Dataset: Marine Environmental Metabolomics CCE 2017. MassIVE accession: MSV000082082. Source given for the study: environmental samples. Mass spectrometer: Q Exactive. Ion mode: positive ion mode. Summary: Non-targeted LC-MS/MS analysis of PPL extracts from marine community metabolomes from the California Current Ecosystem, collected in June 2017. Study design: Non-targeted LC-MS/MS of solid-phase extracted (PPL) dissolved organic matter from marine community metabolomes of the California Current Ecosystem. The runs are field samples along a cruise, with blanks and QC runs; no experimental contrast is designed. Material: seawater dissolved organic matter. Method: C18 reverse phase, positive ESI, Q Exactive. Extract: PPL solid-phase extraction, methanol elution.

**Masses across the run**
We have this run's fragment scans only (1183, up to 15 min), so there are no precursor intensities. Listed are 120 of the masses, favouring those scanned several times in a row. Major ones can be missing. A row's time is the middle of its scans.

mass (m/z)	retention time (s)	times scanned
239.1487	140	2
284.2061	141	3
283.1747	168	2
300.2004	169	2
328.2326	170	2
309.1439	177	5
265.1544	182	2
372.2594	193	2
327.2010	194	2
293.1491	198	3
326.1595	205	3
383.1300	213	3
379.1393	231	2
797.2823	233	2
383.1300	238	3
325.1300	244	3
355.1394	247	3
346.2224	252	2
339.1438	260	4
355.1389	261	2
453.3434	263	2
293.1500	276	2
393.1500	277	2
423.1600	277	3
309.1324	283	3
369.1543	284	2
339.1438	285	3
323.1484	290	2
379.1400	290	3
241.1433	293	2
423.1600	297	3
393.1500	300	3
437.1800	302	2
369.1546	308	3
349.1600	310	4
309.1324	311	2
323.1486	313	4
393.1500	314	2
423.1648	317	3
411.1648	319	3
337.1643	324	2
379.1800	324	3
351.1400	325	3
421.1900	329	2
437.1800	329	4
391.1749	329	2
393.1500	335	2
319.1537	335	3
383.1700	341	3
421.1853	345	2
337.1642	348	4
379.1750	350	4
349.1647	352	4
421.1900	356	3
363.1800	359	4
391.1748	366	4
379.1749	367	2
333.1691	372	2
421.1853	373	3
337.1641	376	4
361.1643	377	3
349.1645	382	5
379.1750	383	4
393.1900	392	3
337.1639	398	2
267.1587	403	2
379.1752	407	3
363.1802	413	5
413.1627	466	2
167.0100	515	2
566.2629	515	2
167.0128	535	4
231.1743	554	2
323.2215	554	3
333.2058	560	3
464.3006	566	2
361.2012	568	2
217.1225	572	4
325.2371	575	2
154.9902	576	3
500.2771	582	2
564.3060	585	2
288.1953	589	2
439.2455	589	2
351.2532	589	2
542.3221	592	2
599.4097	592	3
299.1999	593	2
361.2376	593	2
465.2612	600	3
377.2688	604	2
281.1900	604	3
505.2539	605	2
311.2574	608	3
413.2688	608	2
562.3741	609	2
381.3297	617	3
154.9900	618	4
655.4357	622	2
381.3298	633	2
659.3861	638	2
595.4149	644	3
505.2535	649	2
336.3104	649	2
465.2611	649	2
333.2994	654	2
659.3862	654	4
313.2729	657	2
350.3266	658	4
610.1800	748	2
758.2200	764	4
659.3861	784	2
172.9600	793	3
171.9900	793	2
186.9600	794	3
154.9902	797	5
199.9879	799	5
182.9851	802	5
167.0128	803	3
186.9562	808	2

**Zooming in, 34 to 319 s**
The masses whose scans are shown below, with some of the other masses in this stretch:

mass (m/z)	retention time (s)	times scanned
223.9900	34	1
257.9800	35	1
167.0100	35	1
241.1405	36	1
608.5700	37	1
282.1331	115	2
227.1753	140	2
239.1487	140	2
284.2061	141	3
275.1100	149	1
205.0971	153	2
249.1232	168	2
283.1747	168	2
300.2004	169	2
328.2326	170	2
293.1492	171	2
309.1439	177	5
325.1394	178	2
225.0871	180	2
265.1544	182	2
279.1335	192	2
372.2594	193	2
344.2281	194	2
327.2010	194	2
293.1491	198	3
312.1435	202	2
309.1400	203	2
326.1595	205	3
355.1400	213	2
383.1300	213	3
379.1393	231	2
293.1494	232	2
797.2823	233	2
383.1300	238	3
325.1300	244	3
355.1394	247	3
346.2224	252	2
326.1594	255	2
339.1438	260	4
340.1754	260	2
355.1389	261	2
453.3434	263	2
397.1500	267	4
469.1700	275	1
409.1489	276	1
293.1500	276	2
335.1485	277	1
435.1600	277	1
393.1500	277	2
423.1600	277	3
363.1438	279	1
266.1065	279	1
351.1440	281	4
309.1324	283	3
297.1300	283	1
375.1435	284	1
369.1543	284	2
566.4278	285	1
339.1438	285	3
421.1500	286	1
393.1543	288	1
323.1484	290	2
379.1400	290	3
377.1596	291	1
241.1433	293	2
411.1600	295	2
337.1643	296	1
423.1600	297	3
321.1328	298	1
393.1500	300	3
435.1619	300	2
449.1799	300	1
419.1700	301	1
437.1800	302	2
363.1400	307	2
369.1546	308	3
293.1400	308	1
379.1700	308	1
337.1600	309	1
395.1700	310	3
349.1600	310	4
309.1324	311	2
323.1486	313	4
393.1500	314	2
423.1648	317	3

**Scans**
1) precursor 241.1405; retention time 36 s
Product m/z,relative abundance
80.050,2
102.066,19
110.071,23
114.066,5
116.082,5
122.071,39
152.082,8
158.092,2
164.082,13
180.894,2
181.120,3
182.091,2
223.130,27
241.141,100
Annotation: Best ion formula, uncertain: C9H17N6O2+.
Chance of each structure for C9H16N6O2 [M+H]+:
NCCC(=O)NC(Cc1cnc[nH]1)C(=O)NN 45%
decarbamoyloxysaxitoxin, CC1N=C(N)N2CCC(O)(O)C23NC(N)=NC13 4%
not listed 51%
Assigned peaks:
80.050: C5H6N+
102.066: C3H8N3O+
110.071: C5H8N3+
114.066: C4H8N3O+
116.082: C4H10N3O+
122.071: C6H8N3+
152.082: C7H10N3O+
158.092: C6H12N3O2+
164.082: C8H10N3O+
181.120: C7H13N6+
223.130: C9H15N6O+
241.141: C9H17N6O2+ precursor

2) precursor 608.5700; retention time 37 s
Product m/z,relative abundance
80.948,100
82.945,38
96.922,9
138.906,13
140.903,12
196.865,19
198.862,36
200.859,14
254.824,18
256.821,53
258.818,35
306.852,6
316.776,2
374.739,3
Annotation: Likely inorganic or metal-containing ion.

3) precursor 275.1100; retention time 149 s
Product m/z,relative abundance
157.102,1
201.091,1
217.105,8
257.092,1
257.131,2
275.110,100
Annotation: Best ion formula, uncertain: C10H20NaO7+.
Assigned peaks:
217.105: C8H18NaO5+
275.110: C10H20NaO7+ precursor

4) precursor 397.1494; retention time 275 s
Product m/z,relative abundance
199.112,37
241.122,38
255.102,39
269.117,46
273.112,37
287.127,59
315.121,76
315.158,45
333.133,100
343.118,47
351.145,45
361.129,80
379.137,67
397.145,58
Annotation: Neutral losses: 2 H2O to 361.129, CH2O2 to 351.145, 3 H2O to 343.118, CH2O2 + H2O to 333.133.

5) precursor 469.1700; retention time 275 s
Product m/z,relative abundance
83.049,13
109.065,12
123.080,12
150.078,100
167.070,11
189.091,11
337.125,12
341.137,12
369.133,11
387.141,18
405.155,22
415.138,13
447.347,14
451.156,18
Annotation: Best ion formula, uncertain: C22H29O11+. A better scan would help confirm this.

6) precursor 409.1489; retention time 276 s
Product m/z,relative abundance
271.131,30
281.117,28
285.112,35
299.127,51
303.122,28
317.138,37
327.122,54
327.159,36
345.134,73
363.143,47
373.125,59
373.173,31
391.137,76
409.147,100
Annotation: Neutral losses: HCl to 373.173, CH2O2 to 363.143.

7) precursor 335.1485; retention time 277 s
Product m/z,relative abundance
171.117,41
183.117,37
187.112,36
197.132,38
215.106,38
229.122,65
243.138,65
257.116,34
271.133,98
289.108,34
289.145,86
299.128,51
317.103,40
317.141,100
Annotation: Neutral losses: 2 H2O to 299.128, CH2O2 + H2O to 271.133. By mass alone: 171.117 C13H15+.

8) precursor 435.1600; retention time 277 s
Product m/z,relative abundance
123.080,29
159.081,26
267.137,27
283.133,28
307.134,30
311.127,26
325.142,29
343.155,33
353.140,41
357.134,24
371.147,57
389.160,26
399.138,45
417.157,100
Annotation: Neutral losses: 2 H2O to 399.138. By mass alone: 123.080 C8H11O+.

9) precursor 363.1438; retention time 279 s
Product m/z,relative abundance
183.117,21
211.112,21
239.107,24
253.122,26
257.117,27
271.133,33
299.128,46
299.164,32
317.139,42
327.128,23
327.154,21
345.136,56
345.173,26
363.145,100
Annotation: The ion is C19H23O7+. May be an in-source fragment.
Assigned peaks:
183.117: C14H15+
211.112: C15H15O+
239.107: C16H15O2+
253.122: C17H17O2+
257.117: C16H17O3+
271.133: C17H19O3+
299.128: C18H19O4+
317.139: C18H21O5+
363.145: C19H23O7+ precursor

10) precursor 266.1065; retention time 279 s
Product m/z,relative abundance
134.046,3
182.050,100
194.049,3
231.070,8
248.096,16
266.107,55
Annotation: [M+H]+ of C11H15N5OS, probably CSc1nc(NCC=C(C)CO)c2[nH]cnc2n1.
Chance of each structure for C11H15N5OS [M+H]+:
CSc1nc(NCC=C(C)CO)c2[nH]cnc2n1 80%
not listed 20%
Assigned peaks:
182.050: C6H8N5S+
231.070: C11H11N4S+
248.096: C11H14N5S+
266.107: C11H16N5OS+ precursor

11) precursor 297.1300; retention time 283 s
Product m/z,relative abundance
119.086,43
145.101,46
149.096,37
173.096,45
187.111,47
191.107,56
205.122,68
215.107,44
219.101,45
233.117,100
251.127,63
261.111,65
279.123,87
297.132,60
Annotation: By mass alone: 119.086 C9H11+.

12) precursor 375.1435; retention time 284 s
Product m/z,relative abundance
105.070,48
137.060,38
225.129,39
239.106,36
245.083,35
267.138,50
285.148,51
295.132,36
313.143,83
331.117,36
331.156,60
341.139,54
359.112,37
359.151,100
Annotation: Best ion formula, uncertain: C20H23O7+. Another ion of the same compound would help confirm this.
Assigned peaks:
105.070: C8H9+
137.060: C8H9O2+
239.106: C16H15O2+
267.138: C18H19O2+
285.148: C18H21O3+
313.143: C19H21O4+
331.117: C18H19O6+
359.112: C19H19O7+

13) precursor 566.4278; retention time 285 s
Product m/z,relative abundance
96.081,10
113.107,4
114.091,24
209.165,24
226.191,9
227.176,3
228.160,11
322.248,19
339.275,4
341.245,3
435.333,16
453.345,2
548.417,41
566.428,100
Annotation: Tentatively O=C1CCCCCNC(=O)CCCCCNC(=O)CCCCCNC(=O)CCCCCNC(=O)CCCCCN1 (C30H55N5O5, [M+H]+).
Chance of each structure for C30H55N5O5 [M+H]+:
O=C1CCCCCNC(=O)CCCCCNC(=O)CCCCCNC(=O)CCCCCNC(=O)CCCCCN1 58%
not listed 42%
Assigned peaks:
96.081: C6H10N+
113.107: C6H13N2+
114.091: C6H12NO+
209.165: C12H21N2O+
226.191: C12H24N3O+
227.176: C12H23N2O2+
228.160: C12H22NO3+
322.248: C18H32N3O2+
339.275: C18H35N4O2+
435.333: C24H43N4O3+
453.345: C24H45N4O4+
548.417: C30H54N5O4+
566.428: C30H56N5O5+ precursor

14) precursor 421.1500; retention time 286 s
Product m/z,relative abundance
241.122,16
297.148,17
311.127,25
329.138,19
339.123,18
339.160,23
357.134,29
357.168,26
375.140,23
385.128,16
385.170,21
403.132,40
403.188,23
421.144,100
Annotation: Neutral losses: 2 H2O to 385.128, CH2O2 + H2O to 357.134.

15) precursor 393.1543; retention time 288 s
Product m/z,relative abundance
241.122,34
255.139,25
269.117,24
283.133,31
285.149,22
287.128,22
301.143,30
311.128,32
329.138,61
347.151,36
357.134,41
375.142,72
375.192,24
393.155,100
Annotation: The ion is C20H25O8+.
Assigned peaks:
241.122: C16H17O2+
255.139: C17H19O2+
269.117: C17H17O3+
283.133: C18H19O3+
285.149: C18H21O3+
287.128: C17H19O4+
301.143: C18H21O4+
311.128: C19H19O4+
329.138: C19H21O5+
357.134: C20H21O6+
393.155: C20H25O8+ precursor

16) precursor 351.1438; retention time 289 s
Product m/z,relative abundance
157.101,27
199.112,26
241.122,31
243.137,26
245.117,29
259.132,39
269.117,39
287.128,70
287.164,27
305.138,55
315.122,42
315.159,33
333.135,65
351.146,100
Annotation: Ion C18H23O7+, likely [M+H]+ of C18H22O7; structure open.
Assigned peaks:
199.112: C14H15O+
241.122: C16H17O2+
243.137: C16H19O2+
245.117: C15H17O3+
259.132: C16H19O3+
269.117: C17H17O3+
287.128: C17H19O4+
305.138: C17H21O5+
315.122: C18H19O5+
351.146: C18H23O7+ precursor

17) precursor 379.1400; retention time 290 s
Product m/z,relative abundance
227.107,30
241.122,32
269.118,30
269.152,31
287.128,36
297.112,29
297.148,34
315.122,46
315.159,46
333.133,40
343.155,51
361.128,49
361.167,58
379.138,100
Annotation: The ion is C19H23O8+.
Assigned peaks:
227.107: C15H15O2+
241.122: C16H17O2+
287.128: C17H19O4+
297.112: C18H17O4+
333.133: C18H21O6+
361.128: C19H21O7+
379.138: C19H23O8+ precursor

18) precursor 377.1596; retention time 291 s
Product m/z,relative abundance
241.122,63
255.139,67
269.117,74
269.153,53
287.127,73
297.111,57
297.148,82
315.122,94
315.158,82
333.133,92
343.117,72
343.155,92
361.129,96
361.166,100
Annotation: The ion is C20H25O7+.
Assigned peaks:
241.122: C16H17O2+
255.139: C17H19O2+
269.117: C17H17O3+
287.127: C17H19O4+
315.122: C18H19O5+
315.158: C19H23O4+
333.133: C18H21O6+
343.117: C19H19O6+
361.129: C19H21O7+

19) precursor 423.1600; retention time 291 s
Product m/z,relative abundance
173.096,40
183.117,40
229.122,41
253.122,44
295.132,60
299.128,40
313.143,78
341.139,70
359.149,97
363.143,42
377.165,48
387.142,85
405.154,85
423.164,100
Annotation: Reads as calcium adduct ion (CaC16H33NO7S+). A better scan would help confirm this.

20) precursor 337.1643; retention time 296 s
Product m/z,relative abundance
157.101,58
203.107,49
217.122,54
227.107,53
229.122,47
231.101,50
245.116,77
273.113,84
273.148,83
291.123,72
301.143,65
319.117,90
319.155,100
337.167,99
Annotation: Neutral losses: 2 H2O to 301.143, C2H6O to 291.123, CH2O2 + H2O to 273.148.

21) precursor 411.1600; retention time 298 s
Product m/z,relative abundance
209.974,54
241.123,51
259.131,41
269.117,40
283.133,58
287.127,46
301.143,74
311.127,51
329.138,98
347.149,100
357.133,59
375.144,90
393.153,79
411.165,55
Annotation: Likely metal adduct ion.

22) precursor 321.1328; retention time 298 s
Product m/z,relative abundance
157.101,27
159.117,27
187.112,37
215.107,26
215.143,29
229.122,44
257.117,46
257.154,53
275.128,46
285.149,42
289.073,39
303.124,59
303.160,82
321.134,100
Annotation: The ion is C17H21O6+. May be an in-source fragment.
Assigned peaks:
159.117: C12H15+
187.112: C13H15O+
215.107: C14H15O2+
215.143: C15H19O+
229.122: C15H17O2+
257.117: C16H17O3+
275.128: C16H19O4+
303.124: C17H19O5+
321.134: C17H21O6+ precursor

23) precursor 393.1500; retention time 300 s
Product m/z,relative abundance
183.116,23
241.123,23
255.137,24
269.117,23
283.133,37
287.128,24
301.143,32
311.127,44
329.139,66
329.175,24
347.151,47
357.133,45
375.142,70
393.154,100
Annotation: Reads as calcium adduct ion (CaC15H31NO6S+).

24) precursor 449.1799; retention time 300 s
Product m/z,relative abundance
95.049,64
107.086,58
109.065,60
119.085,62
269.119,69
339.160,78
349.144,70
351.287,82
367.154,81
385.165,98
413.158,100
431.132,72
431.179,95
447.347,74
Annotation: Best ion formula, uncertain: C23H29O9+.
Assigned peaks:
95.049: C6H7O+
107.086: C8H11+
109.065: C7H9O+
119.085: C9H11+
339.160: C21H23O4+
349.144: C22H21O4+
367.154: C22H23O5+
385.165: C22H25O6+

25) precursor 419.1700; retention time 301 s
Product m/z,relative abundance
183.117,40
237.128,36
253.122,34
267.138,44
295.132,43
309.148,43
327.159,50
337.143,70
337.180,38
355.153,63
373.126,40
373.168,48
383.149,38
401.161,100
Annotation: Neutral losses: 2 H2O to 383.149. Tentative formulas, best first: C23H23N4O4+, score 0.11.

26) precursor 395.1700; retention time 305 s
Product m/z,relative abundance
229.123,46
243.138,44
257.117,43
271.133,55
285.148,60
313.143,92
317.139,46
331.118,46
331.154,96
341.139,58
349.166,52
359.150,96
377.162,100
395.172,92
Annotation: Ion C20H27O8+, likely [M+H]+ of C20H26O8; structure open.
Assigned peaks:
229.123: C15H17O2+
243.138: C16H19O2+
257.117: C16H17O3+
271.133: C17H19O3+
285.148: C18H21O3+
313.143: C19H21O4+
317.139: C18H21O5+
331.118: C18H19O6+
331.154: C19H23O5+
341.139: C20H21O5+
359.150: C20H23O6+
395.172: C20H27O8+ precursor

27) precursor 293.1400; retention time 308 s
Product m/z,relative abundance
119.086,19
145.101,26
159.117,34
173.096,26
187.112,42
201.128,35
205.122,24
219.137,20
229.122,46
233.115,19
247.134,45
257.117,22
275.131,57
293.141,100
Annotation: Neutral losses: H2O to 275.131, CH2O2 to 247.134. By mass alone: 159.117 C12H15+, 119.086 C9H11+.

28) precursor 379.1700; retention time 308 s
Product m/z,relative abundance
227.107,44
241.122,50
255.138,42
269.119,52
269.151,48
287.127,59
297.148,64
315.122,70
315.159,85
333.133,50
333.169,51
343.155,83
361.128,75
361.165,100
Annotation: Reads as calcium adduct ion (CaC15H33NO5S+).

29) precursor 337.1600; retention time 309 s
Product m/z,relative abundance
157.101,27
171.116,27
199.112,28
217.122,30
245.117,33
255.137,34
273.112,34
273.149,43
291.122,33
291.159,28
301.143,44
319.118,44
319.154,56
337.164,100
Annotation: Reads as calcium adduct ion (CaC13H31NO4S+).

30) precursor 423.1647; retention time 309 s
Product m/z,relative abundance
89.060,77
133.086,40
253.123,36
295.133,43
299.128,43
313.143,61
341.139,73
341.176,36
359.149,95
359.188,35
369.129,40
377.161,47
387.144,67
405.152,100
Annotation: Neutral losses: 2 H2O to 387.144, CH2O2 + H2O to 359.149. By mass alone: 133.086 C6H13O3+, 89.060 C4H9O2+. Often a marker: 133.086 (polyethylene glycol unit), 89.060 (polyethylene glycol unit); isomers are possible.

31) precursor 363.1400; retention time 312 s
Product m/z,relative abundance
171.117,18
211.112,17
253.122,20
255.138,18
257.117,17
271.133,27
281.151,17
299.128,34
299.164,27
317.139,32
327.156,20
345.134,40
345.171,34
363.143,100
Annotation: By mass alone: 171.117 C13H15+.

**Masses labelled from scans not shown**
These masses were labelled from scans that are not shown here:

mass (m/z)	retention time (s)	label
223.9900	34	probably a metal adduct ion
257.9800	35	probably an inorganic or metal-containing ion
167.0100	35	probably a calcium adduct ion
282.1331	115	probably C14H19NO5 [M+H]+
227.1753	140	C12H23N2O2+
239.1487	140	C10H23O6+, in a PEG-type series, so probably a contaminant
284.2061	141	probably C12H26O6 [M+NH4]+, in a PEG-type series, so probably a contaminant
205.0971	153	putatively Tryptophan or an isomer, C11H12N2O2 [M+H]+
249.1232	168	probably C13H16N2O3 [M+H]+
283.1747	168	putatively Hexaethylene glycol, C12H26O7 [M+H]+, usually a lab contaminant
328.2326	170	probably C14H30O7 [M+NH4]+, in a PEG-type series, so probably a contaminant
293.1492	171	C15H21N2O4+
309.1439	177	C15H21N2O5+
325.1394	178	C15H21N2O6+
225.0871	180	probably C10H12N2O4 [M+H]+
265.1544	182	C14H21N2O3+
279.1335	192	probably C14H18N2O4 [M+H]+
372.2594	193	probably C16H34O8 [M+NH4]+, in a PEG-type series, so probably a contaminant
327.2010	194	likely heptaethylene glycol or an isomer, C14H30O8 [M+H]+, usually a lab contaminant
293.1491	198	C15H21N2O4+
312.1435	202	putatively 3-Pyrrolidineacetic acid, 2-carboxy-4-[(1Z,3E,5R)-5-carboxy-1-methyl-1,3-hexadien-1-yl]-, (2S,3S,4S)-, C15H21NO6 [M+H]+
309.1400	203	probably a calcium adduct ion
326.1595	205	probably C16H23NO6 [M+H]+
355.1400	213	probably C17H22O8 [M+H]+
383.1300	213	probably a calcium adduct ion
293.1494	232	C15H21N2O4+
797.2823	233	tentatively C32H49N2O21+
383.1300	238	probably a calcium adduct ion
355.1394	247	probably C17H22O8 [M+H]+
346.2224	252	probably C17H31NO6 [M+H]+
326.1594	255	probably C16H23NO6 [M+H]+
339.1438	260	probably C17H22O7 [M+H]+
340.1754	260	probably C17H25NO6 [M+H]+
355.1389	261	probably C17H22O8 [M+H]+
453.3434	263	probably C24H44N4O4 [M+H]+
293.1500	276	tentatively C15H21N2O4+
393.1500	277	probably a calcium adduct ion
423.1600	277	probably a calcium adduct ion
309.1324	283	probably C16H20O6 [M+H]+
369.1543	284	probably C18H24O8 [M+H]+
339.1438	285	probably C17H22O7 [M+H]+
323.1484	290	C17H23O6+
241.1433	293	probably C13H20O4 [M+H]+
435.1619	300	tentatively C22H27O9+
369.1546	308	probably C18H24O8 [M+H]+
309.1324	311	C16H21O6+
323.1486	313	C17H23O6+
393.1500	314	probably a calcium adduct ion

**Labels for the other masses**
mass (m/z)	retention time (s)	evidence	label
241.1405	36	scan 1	tentatively C9H17N6O2+
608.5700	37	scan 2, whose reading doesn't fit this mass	unlabelled
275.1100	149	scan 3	tentatively C10H20NaO7+
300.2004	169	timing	probably [M+NH4]+ of the molecule that gives 283.1747 (putatively Hexaethylene glycol), usually a lab contaminant
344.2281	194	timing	probably [M+NH4]+ of the molecule that gives 327.2010 (likely heptaethylene glycol or an isomer), usually a lab contaminant
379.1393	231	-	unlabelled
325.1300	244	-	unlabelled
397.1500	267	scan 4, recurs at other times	unlabelled (perhaps background, or a peak's tail)
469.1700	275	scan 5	tentatively C22H29O11+
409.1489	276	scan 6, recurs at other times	unlabelled (perhaps background, or a peak's tail)
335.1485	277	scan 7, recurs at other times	unlabelled (perhaps background, or a peak's tail)
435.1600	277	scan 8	unlabelled
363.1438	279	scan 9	C19H23O7+
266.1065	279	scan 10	likely CSc1nc(NCC=C(C)CO)c2[nH]cnc2n1, C11H15N5OS [M+H]+
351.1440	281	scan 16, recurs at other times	probably C18H22O7 [M+H]+ (perhaps background, or a peak's tail)
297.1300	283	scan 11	unlabelled
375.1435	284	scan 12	tentatively C20H23O7+
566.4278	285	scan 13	tentatively O=C1CCCCCNC(=O)CCCCCNC(=O)CCCCCNC(=O)CCCCCNC(=O)CCCCCN1, C30H55N5O5 [M+H]+, usually a lab contaminant
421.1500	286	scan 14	unlabelled
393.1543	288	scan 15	C20H25O8+
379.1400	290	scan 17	C19H23O8+
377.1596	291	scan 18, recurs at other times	C20H25O7+ (perhaps background, or a peak's tail)
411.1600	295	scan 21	probably a metal adduct ion
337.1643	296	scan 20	unlabelled
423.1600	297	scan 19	probably a calcium adduct ion
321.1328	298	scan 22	C17H21O6+
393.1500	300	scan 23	probably a calcium adduct ion
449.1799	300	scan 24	tentatively C23H29O9+
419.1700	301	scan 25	unlabelled
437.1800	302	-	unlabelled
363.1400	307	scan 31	unlabelled
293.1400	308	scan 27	unlabelled
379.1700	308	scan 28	probably a calcium adduct ion
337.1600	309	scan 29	probably a calcium adduct ion
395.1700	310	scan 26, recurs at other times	probably C20H26O8 [M+H]+ (perhaps background, or a peak's tail)
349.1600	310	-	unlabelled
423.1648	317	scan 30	unlabelled

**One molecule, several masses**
- At 168 s, 2 masses probably come from one molecule, putatively Hexaethylene glycol (C12H26O7), usually a lab contaminant: 283.1747 [M+H]+ and 300.2004 [M+NH4]+.
- At 194 s, 2 masses probably come from one molecule, likely heptaethylene glycol or an isomer (C14H30O8), usually a lab contaminant: 327.2010 [M+H]+ and 344.2281 [M+NH4]+.